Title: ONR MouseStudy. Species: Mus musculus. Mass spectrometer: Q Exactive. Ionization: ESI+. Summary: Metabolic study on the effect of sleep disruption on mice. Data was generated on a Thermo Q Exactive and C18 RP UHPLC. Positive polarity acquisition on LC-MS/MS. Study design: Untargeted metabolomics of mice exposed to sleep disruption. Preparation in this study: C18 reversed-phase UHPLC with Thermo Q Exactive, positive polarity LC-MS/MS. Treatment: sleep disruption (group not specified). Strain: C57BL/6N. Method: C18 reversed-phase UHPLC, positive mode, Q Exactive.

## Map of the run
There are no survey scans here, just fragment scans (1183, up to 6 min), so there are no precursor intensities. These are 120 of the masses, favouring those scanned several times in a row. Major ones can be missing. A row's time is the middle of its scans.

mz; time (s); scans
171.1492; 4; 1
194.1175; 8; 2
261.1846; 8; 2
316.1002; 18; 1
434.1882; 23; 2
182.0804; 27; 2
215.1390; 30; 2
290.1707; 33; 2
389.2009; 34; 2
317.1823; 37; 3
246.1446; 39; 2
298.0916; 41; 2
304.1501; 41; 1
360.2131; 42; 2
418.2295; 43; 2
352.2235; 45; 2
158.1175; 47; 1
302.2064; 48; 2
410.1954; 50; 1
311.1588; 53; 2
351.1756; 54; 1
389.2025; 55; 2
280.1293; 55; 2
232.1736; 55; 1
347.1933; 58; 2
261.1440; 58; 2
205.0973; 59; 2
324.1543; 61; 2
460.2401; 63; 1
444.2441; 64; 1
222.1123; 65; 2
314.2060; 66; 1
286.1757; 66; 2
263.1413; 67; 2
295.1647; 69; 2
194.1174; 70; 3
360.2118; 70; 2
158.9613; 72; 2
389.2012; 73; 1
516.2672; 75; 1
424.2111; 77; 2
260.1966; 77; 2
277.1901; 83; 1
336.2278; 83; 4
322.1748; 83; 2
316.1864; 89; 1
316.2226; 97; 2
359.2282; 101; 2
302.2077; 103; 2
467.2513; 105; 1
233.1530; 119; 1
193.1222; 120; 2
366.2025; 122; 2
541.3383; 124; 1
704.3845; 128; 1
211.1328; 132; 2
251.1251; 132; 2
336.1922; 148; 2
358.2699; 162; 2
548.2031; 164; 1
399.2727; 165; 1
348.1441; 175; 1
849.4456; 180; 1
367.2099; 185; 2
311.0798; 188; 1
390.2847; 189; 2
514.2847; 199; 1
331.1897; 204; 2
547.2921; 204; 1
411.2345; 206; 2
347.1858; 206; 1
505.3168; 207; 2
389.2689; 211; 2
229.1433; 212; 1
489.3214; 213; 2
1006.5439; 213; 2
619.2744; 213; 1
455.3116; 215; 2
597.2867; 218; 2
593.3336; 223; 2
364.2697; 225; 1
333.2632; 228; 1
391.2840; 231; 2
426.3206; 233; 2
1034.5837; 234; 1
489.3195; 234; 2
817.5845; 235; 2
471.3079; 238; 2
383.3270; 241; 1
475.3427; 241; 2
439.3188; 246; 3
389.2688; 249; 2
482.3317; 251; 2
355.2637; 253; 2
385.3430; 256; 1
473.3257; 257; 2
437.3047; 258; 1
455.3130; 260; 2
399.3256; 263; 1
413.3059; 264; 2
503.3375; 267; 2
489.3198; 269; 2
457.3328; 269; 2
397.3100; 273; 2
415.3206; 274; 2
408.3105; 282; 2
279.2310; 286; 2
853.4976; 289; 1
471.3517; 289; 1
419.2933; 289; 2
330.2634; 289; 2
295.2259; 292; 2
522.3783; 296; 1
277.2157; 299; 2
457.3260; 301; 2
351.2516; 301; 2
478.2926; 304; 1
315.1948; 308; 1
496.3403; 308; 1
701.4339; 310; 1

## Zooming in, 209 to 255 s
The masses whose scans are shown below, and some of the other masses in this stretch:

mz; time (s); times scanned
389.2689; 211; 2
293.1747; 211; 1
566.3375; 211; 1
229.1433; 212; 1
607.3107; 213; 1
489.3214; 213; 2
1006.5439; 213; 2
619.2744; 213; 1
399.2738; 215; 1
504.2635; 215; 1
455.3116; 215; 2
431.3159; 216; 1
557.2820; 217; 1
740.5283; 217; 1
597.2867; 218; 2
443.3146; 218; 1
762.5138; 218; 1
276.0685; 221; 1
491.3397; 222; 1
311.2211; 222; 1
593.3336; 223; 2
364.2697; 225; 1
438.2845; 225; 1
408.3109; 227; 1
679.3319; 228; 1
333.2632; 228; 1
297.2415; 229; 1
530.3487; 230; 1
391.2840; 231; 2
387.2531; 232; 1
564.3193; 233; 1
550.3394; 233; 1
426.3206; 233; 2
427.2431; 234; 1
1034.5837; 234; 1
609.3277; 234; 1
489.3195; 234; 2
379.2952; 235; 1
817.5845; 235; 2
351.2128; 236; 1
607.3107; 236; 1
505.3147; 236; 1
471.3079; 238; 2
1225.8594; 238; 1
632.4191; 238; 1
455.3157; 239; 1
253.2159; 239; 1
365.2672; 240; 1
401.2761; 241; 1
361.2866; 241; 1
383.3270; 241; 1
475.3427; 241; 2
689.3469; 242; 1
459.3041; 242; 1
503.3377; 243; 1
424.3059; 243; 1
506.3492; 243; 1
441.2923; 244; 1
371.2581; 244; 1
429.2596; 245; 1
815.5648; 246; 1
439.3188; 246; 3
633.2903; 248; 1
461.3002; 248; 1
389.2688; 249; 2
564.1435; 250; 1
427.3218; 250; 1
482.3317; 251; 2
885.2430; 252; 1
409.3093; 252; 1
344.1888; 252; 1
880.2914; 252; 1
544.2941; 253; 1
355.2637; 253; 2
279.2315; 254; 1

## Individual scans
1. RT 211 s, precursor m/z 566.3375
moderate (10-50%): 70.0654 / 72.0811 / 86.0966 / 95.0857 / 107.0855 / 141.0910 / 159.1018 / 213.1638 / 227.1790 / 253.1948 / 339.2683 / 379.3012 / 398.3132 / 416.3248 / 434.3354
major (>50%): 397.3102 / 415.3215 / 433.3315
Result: Tentative composition C27H52NO9S+.
Peaks: 95.0857 C7H11+; 107.0855 C8H11+; 141.0910 C8H13O2+; 159.1018 C8H15O3+; 213.1638 C16H21+; 227.1790 C17H23+; 253.1948 C19H25+; 339.2683 C24H35O+; 379.3012 C24H43OS+; 415.3215 C24H47O3S+

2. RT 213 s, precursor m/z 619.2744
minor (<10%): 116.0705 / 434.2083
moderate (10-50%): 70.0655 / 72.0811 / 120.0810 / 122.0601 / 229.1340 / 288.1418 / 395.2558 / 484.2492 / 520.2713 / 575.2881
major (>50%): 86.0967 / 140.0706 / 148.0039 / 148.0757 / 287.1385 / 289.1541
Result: C33H39N4O8+; most likely C33H38N4O8 as [M+H]+. No structure assigned. Class: Tetrapyrroles and derivatives.
Structure candidates for C33H38N4O8 [M+H]+, most likely first: C=CC1=C(C)C(Cc2[nH]c(C3c4[nH]c(CC5NC(=O)C(C)=C5CCO)c(C)c4C(=O)C3C(=O)O)c(CCC(=O)O)c2C)NC1=O (in silico) (19%); other (81%)
Peaks: 70.0655 C4H8N+; 72.0811 C4H10N+; 86.0967 C5H12N+; 116.0705 C5H10NO2+; 120.0810 C8H10N+; 122.0601 C7H8NO+; 140.0706 C7H10NO2+; 148.0757 C9H10NO+; 229.1340 C14H17N2O+; 287.1385 C16H19N2O3+; 289.1541 C16H21N2O3+; 434.2083 C25H28N3O4+; 484.2492 C31H34NO4+; 520.2713 C31H38NO6+ (loss of C2HN3O2); 575.2881 C32H39N4O6+ (loss of CO2)

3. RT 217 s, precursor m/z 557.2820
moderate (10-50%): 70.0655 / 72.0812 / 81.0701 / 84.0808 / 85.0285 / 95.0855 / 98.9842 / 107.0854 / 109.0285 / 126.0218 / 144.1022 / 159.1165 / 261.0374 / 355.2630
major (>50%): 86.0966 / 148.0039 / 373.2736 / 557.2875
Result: By mass alone: 159.1165 C12H15+, 144.1022 C7H14NO2+, 107.0854 C8H11+, 95.0855 C7H11+, 86.0966 C5H12N+, 85.0285 C4H5O2+, 84.0808 C5H10N+, 81.0701 C6H9+, 72.0812 C4H10N+, 70.0655 C4H8N+. Possible markers: 86.0966 (leucine or isoleucine immonium).

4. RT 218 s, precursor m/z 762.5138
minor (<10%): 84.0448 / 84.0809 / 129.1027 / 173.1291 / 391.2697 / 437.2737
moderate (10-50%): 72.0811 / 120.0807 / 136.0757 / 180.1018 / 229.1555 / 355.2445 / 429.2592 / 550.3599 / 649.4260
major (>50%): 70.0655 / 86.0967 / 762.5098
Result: C37H69N7NaO8+; most likely C37H69N7O8 as [M+Na]+. No structure assigned.
Peaks: 70.0655 C4H8N+; 72.0811 C4H10N+; 84.0448 C4H6NO+; 84.0809 C5H10N+; 86.0967 C5H12N+; 120.0807 C8H10N+; 129.1027 C6H13N2O+; 136.0757 C8H10NO+; 180.1018 C10H14NO2+; 762.5098 precursor

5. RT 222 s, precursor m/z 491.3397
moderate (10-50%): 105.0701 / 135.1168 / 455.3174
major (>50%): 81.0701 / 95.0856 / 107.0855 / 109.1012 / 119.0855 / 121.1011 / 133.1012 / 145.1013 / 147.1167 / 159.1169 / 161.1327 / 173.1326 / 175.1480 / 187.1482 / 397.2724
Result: Losses from the precursor: 2 H2O to 455.3174. By mass alone: 173.1326 C13H17+, 161.1327 C12H17+, 159.1169 C12H15+, 147.1167 C11H15+, 145.1013 C11H13+, 135.1168 C10H15+, 133.1012 C10H13+, 121.1011 C9H13+, 119.0855 C9H11+, 109.1012 C8H13+, 107.0855 C8H11+, 105.0701 C8H9+, 95.0856 C7H11+, 81.0701 C6H9+.

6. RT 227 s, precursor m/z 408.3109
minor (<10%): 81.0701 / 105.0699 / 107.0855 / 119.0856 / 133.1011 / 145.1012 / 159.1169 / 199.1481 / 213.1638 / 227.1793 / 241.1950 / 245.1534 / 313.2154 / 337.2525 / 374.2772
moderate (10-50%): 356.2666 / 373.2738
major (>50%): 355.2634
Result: Tentatively 7alpha-hydroxy-3-oxo-5beta-cholan-24-oate, CC(CCC(=O)O)C1CCC2C3C(O)CC4CC(=O)CCC4(C)C3CCC12C or a related isomer (C24H38O4, [M+NH4]+). Class: Steroids and steroid derivatives.
Peaks: 81.0701 C6H9+; 107.0855 C8H11+; 119.0856 C9H11+; 133.1011 C10H13+; 145.1012 C11H13+; 159.1169 C12H15+; 199.1481 C15H19+; 213.1638 C16H21+; 313.2154 C21H29O2+; 337.2525 C24H33O+; 355.2634 C24H35O2+ (loss of 2 H2O + NH3); 373.2738 C24H37O3+ (loss of H2O + NH3)

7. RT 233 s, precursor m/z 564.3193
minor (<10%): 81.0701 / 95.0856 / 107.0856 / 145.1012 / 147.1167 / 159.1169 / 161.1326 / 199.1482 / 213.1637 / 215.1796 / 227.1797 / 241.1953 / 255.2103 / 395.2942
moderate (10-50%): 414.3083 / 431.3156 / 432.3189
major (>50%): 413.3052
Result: C27H50NO9S+; most likely C27H46O9S as [M+NH4]+. No structure assigned.

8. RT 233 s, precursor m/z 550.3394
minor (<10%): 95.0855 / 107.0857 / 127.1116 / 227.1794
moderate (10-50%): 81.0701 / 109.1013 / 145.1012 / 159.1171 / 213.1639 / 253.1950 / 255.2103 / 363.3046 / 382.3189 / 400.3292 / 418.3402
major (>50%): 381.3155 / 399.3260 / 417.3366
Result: C27H52NO8S+; most likely C27H48O8S as [M+NH4]+. No structure assigned.

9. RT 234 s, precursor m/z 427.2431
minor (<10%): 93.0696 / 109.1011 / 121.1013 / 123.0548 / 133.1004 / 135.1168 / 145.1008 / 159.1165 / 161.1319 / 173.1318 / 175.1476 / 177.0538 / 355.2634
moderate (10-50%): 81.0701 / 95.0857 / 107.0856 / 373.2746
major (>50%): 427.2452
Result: By mass alone: 173.1318 C13H17+, 161.1319 C12H17+, 159.1165 C12H15+, 145.1008 C11H13+, 135.1168 C10H15+, 133.1004 C10H13+, 121.1013 C9H13+, 109.1011 C8H13+, 107.0856 C8H11+, 95.0857 C7H11+, 93.0696 C7H9+, 81.0701 C6H9+.

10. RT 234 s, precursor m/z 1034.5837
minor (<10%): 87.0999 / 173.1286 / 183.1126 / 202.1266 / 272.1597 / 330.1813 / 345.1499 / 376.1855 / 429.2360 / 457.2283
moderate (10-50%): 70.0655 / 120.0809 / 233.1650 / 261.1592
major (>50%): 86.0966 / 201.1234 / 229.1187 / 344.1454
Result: Tentative composition C49H80N9O15+.
Peaks: 70.0655 C4H8N+; 86.0966 C5H12N+; 120.0809 C8H10N+; 173.1286 C8H17N2O2+; 183.1126 C9H15N2O2+; 201.1234 C9H17N2O3+; 233.1650 C14H21N2O+; 261.1592 C15H21N2O2+; 330.1813 C18H24N3O3+

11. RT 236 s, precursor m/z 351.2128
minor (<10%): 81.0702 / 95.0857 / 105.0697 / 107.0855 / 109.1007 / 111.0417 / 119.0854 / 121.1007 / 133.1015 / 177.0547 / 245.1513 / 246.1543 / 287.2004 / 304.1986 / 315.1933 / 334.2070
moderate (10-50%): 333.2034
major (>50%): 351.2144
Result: C18H32NaO5+; most likely C18H32O5 as [M+Na]+. No structure assigned.
Peaks: 81.0702 C6H9+; 95.0857 C7H11+; 105.0697 C8H9+; 107.0855 C8H11+; 109.1007 C8H13+; 111.0417 C4H8NaO2+; 119.0854 C9H11+; 121.1007 C9H13+; 133.1015 C10H13+; 245.1513 C14H22NaO2+; 333.2034 C18H30NaO4+ (loss of H2O); 351.2144 precursor

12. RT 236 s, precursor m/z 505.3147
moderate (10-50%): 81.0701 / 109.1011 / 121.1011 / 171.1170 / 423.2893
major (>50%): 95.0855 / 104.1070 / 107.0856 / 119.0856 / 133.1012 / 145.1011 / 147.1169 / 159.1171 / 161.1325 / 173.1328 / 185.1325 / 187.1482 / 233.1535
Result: C29H45O7+; most likely C29H44O7 as [M+H]+. No structure assigned.
Peaks: 81.0701 C6H9+; 95.0855 C7H11+; 107.0856 C8H11+; 109.1011 C8H13+; 119.0856 C9H11+; 121.1011 C9H13+; 133.1012 C10H13+; 145.1011 C11H13+; 147.1169 C11H15+; 159.1171 C12H15+; 161.1325 C12H17+; 171.1170 C13H15+; 173.1328 C13H17+; 185.1325 C14H17+; 187.1482 C14H19+; 233.1535 C15H21O2+; 423.2893 C28H39O3+

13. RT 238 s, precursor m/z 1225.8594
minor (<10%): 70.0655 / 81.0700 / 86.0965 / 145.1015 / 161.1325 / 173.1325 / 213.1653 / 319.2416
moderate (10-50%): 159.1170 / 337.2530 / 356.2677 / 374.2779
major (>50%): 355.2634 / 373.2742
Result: By mass alone: 161.1325 C12H17+, 159.1170 C12H15+, 86.0965 C5H12N+, 70.0655 C4H8N+.

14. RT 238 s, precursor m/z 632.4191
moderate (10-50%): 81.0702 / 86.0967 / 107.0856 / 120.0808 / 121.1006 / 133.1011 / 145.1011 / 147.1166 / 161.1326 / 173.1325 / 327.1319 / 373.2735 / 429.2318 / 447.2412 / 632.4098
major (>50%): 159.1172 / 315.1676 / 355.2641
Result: By mass alone: 173.1325 C13H17+, 161.1326 C12H17+, 159.1172 C12H15+, 147.1166 C11H15+, 145.1011 C11H13+, 133.1011 C10H13+, 121.1006 C9H13+, 120.0808 C8H10N+, 107.0856 C8H11+, 86.0967 C5H12N+, 81.0702 C6H9+. Possible markers: 120.0808 (phenylalanine immonium), 86.0967 (leucine or isoleucine immonium). Tentative formulas, best first: C33H64NO6P2+ 0.21.

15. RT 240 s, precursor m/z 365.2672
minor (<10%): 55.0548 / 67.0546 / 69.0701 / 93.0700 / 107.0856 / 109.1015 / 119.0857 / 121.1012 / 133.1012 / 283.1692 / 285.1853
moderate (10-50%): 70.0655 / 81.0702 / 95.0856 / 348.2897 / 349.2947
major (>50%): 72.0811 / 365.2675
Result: By mass alone: 133.1012 C10H13+, 121.1012 C9H13+, 119.0857 C9H11+, 109.1015 C8H13+, 107.0856 C8H11+, 95.0856 C7H11+, 93.0700 C7H9+, 81.0702 C6H9+, 72.0811 C4H10N+, 70.0655 C4H8N+, 69.0701 C5H9+, 67.0546 C5H7+, 55.0548 C4H7+. Possible markers: 70.0655 (proline immonium).

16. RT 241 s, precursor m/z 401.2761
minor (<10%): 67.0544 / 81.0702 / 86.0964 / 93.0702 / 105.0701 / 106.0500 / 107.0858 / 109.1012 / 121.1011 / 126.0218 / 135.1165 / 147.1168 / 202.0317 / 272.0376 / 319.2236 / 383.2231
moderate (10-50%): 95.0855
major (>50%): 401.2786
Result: C22H38N2NaO3+; most likely C22H38N2O3 as [M+Na]+. No structure assigned. This ion alone may not settle the call.
Peaks: 67.0544 C5H7+; 81.0702 C6H9+; 86.0964 C5H12N+; 93.0702 C7H9+; 95.0855 C7H11+; 105.0701 C8H9+; 106.0500 C3H8NO3+; 107.0858 C8H11+; 109.1012 C8H13+; 121.1011 C9H13+; 135.1165 C10H15+; 147.1168 C11H15+; 319.2236 C18H32NaO3+ (loss of C4H6N2); 401.2786 precursor

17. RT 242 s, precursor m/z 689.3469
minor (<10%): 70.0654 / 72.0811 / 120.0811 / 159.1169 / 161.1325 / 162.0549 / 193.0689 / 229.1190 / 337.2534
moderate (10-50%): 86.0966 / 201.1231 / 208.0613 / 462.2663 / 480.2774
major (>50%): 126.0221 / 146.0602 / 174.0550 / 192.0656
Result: By mass alone: 86.0966 C5H12N+, 70.0654 C4H8N+. Possible markers: 86.0966 (leucine or isoleucine immonium).

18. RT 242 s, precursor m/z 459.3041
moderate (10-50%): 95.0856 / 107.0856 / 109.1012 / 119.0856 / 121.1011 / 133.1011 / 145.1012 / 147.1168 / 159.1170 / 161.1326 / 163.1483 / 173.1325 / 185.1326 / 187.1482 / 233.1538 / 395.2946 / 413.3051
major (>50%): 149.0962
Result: By mass alone: 173.1325 C13H17+, 163.1483 C12H19+, 161.1326 C12H17+, 159.1170 C12H15+, 147.1168 C11H15+, 145.1012 C11H13+, 133.1011 C10H13+, 121.1011 C9H13+, 119.0856 C9H11+, 109.1012 C8H13+, 107.0856 C8H11+, 95.0856 C7H11+.

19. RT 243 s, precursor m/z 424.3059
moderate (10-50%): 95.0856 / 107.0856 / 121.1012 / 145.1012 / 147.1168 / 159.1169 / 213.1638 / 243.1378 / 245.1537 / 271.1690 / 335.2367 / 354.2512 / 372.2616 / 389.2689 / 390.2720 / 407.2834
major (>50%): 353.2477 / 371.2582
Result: [M+NH4]+ of C24H38O5; probably 3-alpha-7-beta-12-keto, CC(CCC(=O)O)C1CCC2C3C(O)CC4CC(O)CCC4(C)C3CC(=O)C12C or a near isomer. Class: Steroids and steroid derivatives.
Structure candidates for C24H38O5 [M+NH4]+, most likely first: 3-alpha-7-beta-12-keto, CC(CCC(=O)O)C1CCC2C3C(O)CC4CC(O)CCC4(C)C3CC(=O)C12C (46%); CC(CCC(=O)O)C1CCC2C3C(=O)C(O)C4CC(O)CCC4(C)C3CCC12C (5%); 3alpha,12beta-Dihydroxy-11-oxo-5beta-cholan-24-oic Acid, CC(CCC(=O)O)C1CCC2C3CCC4CC(O)CCC4(C)C3C(=O)C(O)C12C (4%); CC(CCC(=O)O)C1CCC2C3OC(=O)CC4CC(O)CCC4(C)C3CCC12C (3%); CC(CCC(=O)O)C1CC(=O)C2C3CCC4CC(O)CCC4(C)C3CC(O)C12C (3%); other (39%)
Peaks: 95.0856 C7H11+; 107.0856 C8H11+; 121.1012 C9H13+; 145.1012 C11H13+; 147.1168 C11H15+; 159.1169 C12H15+; 213.1638 C16H21+; 335.2367 C24H31O+; 353.2477 C24H33O2+; 371.2582 C24H35O3+ (loss of 2 H2O + NH3); 389.2689 C24H37O4+ (loss of H2O + NH3)

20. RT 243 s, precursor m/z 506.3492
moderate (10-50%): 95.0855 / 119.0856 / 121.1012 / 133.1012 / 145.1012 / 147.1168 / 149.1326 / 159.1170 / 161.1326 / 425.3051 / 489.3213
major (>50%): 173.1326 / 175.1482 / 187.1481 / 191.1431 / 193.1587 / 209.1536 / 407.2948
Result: C29H48NO6+; most likely C29H44O6 as [M+NH4]+. No structure assigned. This scan alone may not settle the call.
Peaks: 95.0855 C7H11+; 119.0856 C9H11+; 121.1012 C9H13+; 133.1012 C10H13+; 145.1012 C11H13+; 147.1168 C11H15+; 149.1326 C11H17+; 159.1170 C12H15+; 161.1326 C12H17+; 173.1326 C13H17+; 175.1482 C13H19+; 187.1481 C14H19+; 191.1431 C13H19O+; 193.1587 C13H21O+; 209.1536 C13H21O2+; 407.2948 C28H39O2+; 425.3051 C28H41O3+; 489.3213 C29H45O6+ (loss of NH3)

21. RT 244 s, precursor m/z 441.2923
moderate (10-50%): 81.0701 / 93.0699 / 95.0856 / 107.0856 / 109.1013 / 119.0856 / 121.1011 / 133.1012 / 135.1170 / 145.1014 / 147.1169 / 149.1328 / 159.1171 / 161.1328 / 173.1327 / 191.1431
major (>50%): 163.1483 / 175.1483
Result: By mass alone: 173.1327 C13H17+, 163.1483 C12H19+, 161.1328 C12H17+, 159.1171 C12H15+, 149.1328 C11H17+, 147.1169 C11H15+, 145.1014 C11H13+, 135.1170 C10H15+, 133.1012 C10H13+, 121.1011 C9H13+, 119.0856 C9H11+, 109.1013 C8H13+, 107.0856 C8H11+, 95.0856 C7H11+, 93.0699 C7H9+, 81.0701 C6H9+. Tentative formulas, best first: C29H42ClO+ 0.09.

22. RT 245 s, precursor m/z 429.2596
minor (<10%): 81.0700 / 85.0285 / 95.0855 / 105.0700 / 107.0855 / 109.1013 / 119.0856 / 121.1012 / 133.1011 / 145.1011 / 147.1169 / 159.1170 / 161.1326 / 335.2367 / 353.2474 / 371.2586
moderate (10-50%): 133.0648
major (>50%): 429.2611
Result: Elutes with scan 19, and together they fit one molecule, C24H38O5, as [M+NH4]+ there and [M+Na]+ here. The ion is then C24H38NaO5+.
Structure candidates for C24H38O5 [M+Na]+, most likely first: 3-Dehydrocholic acid, CC(CCC(=O)O)C1CCC2C3C(O)CC4CC(=O)CCC4(C)C3CC(O)C12C (11%); Alfaprostol, COC(=O)CCCC=CCC1C(O)CC(O)C1C#CC(O)CCC1CCCCC1 (9%); 3alpha,6beta,7beta-Trihydroxy-5beta-chol-22-en-24-oic Acid, CC(C=CC(=O)O)C1CCC2C3C(O)C(O)C4CC(O)CCC4(C)C3CCC12C (4%); other (76%)
Peaks: 81.0700 C6H9+; 85.0285 C4H5O2+; 95.0855 C7H11+; 105.0700 C8H9+; 107.0855 C8H11+; 109.1013 C8H13+; 119.0856 C9H11+; 121.1012 C9H13+; 133.0648 C9H9O+; 133.1011 C10H13+; 145.1011 C11H13+; 147.1169 C11H15+; 159.1170 C12H15+; 161.1326 C12H17+; 371.2586 C24H35O3+; 429.2611 precursor

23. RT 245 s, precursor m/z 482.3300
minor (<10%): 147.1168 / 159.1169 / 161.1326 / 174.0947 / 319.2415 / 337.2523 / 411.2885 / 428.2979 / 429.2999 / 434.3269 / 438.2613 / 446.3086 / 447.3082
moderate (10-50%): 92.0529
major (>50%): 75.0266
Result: Tentatively CSCCNC(=O)CCC(C)C1CCC2C3C(O)C(O)C4CC(O)CCC4(C)C3CCC12C (C27H47NO4S, [M+H]+). Class: Steroids and steroid derivatives.
Structure candidates for C27H47NO4S [M+H]+, most likely first: CSCCNC(=O)CCC(C)C1CCC2C3C(O)C(O)C4CC(O)CCC4(C)C3CCC12C (57%); CSCCNC(=O)CCC(C)C1CCC2C3C(O)CC4CC(O)CCC4(C)C3CC(O)C12C (17%); other (26%)
Peaks: 75.0266 C3H7S+; 92.0529 C3H10NS+; 159.1169 C12H15+; 161.1326 C12H17+; 319.2415 C24H31+; 337.2523 C24H33O+; 428.2979 C27H42NOS+ (loss of 3 H2O); 446.3086 C27H44NO2S+ (loss of 2 H2O)

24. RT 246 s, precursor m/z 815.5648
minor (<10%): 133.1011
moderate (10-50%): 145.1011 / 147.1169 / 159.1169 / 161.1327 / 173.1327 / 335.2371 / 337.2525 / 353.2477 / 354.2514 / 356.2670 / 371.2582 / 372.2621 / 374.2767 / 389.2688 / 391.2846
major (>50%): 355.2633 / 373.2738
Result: By mass alone: 173.1327 C13H17+, 161.1327 C12H17+, 159.1169 C12H15+, 147.1169 C11H15+, 145.1011 C11H13+, 133.1011 C10H13+.

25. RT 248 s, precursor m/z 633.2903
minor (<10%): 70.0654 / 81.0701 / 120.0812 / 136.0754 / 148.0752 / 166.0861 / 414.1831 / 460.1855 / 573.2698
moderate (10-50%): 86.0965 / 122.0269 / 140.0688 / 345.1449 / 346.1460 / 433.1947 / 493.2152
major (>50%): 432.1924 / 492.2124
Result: By mass alone: 120.0812 C8H10N+, 86.0965 C5H12N+, 81.0701 C6H9+, 70.0654 C4H8N+. Possible markers: 86.0965 (leucine or isoleucine immonium).

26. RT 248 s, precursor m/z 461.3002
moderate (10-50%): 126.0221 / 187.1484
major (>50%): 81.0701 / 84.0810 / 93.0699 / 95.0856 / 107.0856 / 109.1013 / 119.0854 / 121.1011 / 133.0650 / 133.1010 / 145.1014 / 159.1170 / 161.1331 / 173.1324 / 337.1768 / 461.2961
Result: By mass alone: 173.1324 C13H17+, 161.1331 C12H17+, 159.1170 C12H15+, 145.1014 C11H13+, 133.1010 C10H13+, 121.1011 C9H13+, 119.0854 C9H11+, 109.1013 C8H13+, 107.0856 C8H11+, 95.0856 C7H11+, 93.0699 C7H9+, 84.0810 C5H10N+, 81.0701 C6H9+. Possible markers: 84.0810 (lysine or pipecolate immonium). Tentative formulas, best first: C26H41N2O5+ 0.27.

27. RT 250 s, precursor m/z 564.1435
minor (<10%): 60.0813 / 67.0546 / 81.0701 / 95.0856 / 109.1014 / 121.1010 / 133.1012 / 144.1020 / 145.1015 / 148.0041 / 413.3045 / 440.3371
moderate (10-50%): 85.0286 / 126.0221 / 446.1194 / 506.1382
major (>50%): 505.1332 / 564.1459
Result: By mass alone: 145.1015 C11H13+, 133.1012 C10H13+, 121.1010 C9H13+, 109.1014 C8H13+, 95.0856 C7H11+, 85.0286 C4H5O2+, 81.0701 C6H9+, 67.0546 C5H7+, 60.0813 C3H10N+. Possible markers: 85.0286 (the acylcarnitine marker).

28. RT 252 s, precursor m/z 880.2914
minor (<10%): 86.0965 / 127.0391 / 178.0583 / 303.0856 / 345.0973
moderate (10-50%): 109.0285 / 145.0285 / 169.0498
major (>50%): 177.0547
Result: Tentatively COc1cc(C=CC(=O)OCC2OC(COC(C)=O)(OC3OC(COC(C)=O)C(O)C(OC(C)=O)C3OC(C)=O)C(OC(=O)C=Cc3ccc(O)c(OC)c3)C2O)ccc1O or a related isomer (C40H46O21, [M+NH4]+). Class: Carboxylic acids and derivatives.
Peaks: 109.0285 C6H5O2+; 127.0391 C6H7O3+; 145.0285 C9H5O2+; 169.0498 C8H9O4+; 177.0547 C10H9O3+; 303.0856 C16H15O6+; 345.0973 C18H17O7+

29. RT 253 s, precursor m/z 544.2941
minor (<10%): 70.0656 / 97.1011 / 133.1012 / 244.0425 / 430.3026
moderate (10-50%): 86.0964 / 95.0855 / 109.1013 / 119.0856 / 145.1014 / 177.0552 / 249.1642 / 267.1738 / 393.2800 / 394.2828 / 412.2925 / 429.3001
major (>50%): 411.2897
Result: Ion formula C27H46NO8S+; adduct and structure open.
Peaks: 95.0855 C7H11+; 97.1011 C7H13+; 109.1013 C8H13+; 119.0856 C9H11+; 133.1012 C10H13+; 145.1014 C11H13+; 177.0552 C10H9O3+; 244.0425 C13H10NO2S+; 249.1642 C19H21+; 267.1738 C19H23O+; 393.2800 C24H41O2S+

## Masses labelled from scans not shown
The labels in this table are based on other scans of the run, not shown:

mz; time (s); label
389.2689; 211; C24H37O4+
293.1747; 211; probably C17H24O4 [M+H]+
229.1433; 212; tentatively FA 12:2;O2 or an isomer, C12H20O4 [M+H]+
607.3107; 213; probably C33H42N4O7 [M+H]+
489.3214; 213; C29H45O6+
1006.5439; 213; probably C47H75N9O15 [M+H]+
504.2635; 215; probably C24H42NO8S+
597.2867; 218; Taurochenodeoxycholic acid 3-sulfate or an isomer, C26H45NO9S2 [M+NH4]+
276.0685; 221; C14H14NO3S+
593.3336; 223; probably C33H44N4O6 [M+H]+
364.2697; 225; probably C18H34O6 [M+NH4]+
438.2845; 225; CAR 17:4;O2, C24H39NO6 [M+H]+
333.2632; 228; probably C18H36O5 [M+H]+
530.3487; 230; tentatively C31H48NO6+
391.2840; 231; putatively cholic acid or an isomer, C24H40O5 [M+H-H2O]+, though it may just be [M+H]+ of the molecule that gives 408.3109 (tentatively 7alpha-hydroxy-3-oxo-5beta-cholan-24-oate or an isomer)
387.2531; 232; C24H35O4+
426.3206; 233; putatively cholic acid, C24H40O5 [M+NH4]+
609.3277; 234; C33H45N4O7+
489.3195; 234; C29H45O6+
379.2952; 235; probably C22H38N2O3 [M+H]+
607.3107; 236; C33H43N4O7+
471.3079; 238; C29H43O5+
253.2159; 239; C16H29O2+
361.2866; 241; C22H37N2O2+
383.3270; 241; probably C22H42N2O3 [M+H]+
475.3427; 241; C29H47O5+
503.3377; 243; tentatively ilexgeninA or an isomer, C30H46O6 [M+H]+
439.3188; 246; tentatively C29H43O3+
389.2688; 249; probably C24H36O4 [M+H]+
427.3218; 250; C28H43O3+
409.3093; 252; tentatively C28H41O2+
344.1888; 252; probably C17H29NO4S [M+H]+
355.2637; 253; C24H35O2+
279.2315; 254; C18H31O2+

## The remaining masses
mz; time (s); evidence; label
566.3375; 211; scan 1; tentatively C27H52NO9S+
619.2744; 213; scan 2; probably C33H38N4O8 [M+H]+
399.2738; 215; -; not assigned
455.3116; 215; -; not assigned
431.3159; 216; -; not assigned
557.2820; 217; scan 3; not assigned
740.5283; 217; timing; probably [M+H]+ of the molecule that gives 762.5138 (C37H69N7O8)
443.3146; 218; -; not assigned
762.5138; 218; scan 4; probably C37H69N7O8 [M+Na]+
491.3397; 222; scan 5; not assigned
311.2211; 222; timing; probably [M+H-2H2O]+ of the molecule that gives 364.2697 (C18H34O6)
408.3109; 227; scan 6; tentatively 7alpha-hydroxy-3-oxo-5beta-cholan-24-oate or an isomer, C24H38O4 [M+NH4]+
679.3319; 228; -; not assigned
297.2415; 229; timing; probably [M+H-2H2O]+ of the molecule that gives 333.2632 (C18H36O5)
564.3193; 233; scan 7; probably C27H46O9S [M+NH4]+
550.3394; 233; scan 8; probably C27H48O8S [M+NH4]+
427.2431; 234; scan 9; not assigned
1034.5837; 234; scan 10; tentatively C49H80N9O15+
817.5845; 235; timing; probably [2M+H]+ of the molecule that gives 426.3206 (putatively cholic acid)
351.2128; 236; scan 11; probably C18H32O5 [M+Na]+
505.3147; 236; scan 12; probably C29H44O7 [M+H]+
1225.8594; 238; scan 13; not assigned
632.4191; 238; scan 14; not assigned
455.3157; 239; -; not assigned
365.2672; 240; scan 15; not assigned
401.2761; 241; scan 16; probably C22H38N2O3 [M+Na]+
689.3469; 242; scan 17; not assigned
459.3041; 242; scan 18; not assigned
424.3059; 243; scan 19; likely 3-alpha-7-beta-12-keto or an isomer, C24H38O5 [M+NH4]+
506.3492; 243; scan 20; probably C29H44O6 [M+NH4]+
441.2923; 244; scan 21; not assigned
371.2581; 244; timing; probably [M+H-2H2O]+ of the molecule that gives 424.3059 (likely 3-alpha-7-beta-12-keto or an isomer)
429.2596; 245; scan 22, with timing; probably [M+Na]+ of the molecule that gives 424.3059 (likely 3-alpha-7-beta-12-keto or an isomer)
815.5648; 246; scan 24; not assigned
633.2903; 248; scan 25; not assigned
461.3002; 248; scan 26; not assigned
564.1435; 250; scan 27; not assigned
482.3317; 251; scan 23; tentatively CSCCNC(=O)CCC(C)C1CCC2C3C(O)C(O)C4CC(O)CCC4(C)C3CCC12C, C27H47NO4S [M+H]+
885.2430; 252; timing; probably [M+Na]+ of the molecule that gives 880.2914 (C40H46O21)
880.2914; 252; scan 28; tentatively COc1cc(C=CC(=O)OCC2OC(COC(C)=O)(OC3OC(COC(C)=O)C(O)C(OC(C)=O)C3OC(C)=O)C(OC(=O)C=Cc3ccc(O)c(OC)c3)C2O)ccc1O or an isomer, C40H46O21 [M+NH4]+
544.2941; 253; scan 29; C27H46NO8S+

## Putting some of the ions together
- At 218 s, 2 masses probably come from one molecule, C37H69N7O8: 762.5138 [M+Na]+ and 740.5283 [M+H]+.
- At 225 s, 2 masses probably come from one molecule, C18H34O6: 364.2697 [M+NH4]+ and 311.2211 [M+H-2H2O]+.
- At 228 s, 2 masses probably come from one molecule, C18H36O5: 333.2632 [M+H]+ and 297.2415 [M+H-2H2O]+.
- At 233 s, 2 masses probably come from one molecule, putatively cholic acid (C24H40O5): 426.3206 [M+NH4]+ and 817.5845 [2M+H]+.
- At 243 s, 3 masses probably come from one molecule, likely 3-alpha-7-beta-12-keto or an isomer (C24H38O5): 424.3059 [M+NH4]+, 429.2596 [M+Na]+ and 371.2581 [M+H-2H2O]+.
- At 252 s, 2 masses probably come from one molecule, tentatively COc1cc(C=CC(=O)OCC2OC(COC(C)=O)(OC3OC(COC(C)=O)C(O)C(OC(C)=O)C3OC(C)=O)C(OC(=O)C=Cc3ccc(O)c(OC)c3)C2O)ccc1O or an isomer (C40H46O21): 880.2914 [M+NH4]+ and 885.2430 [M+Na]+.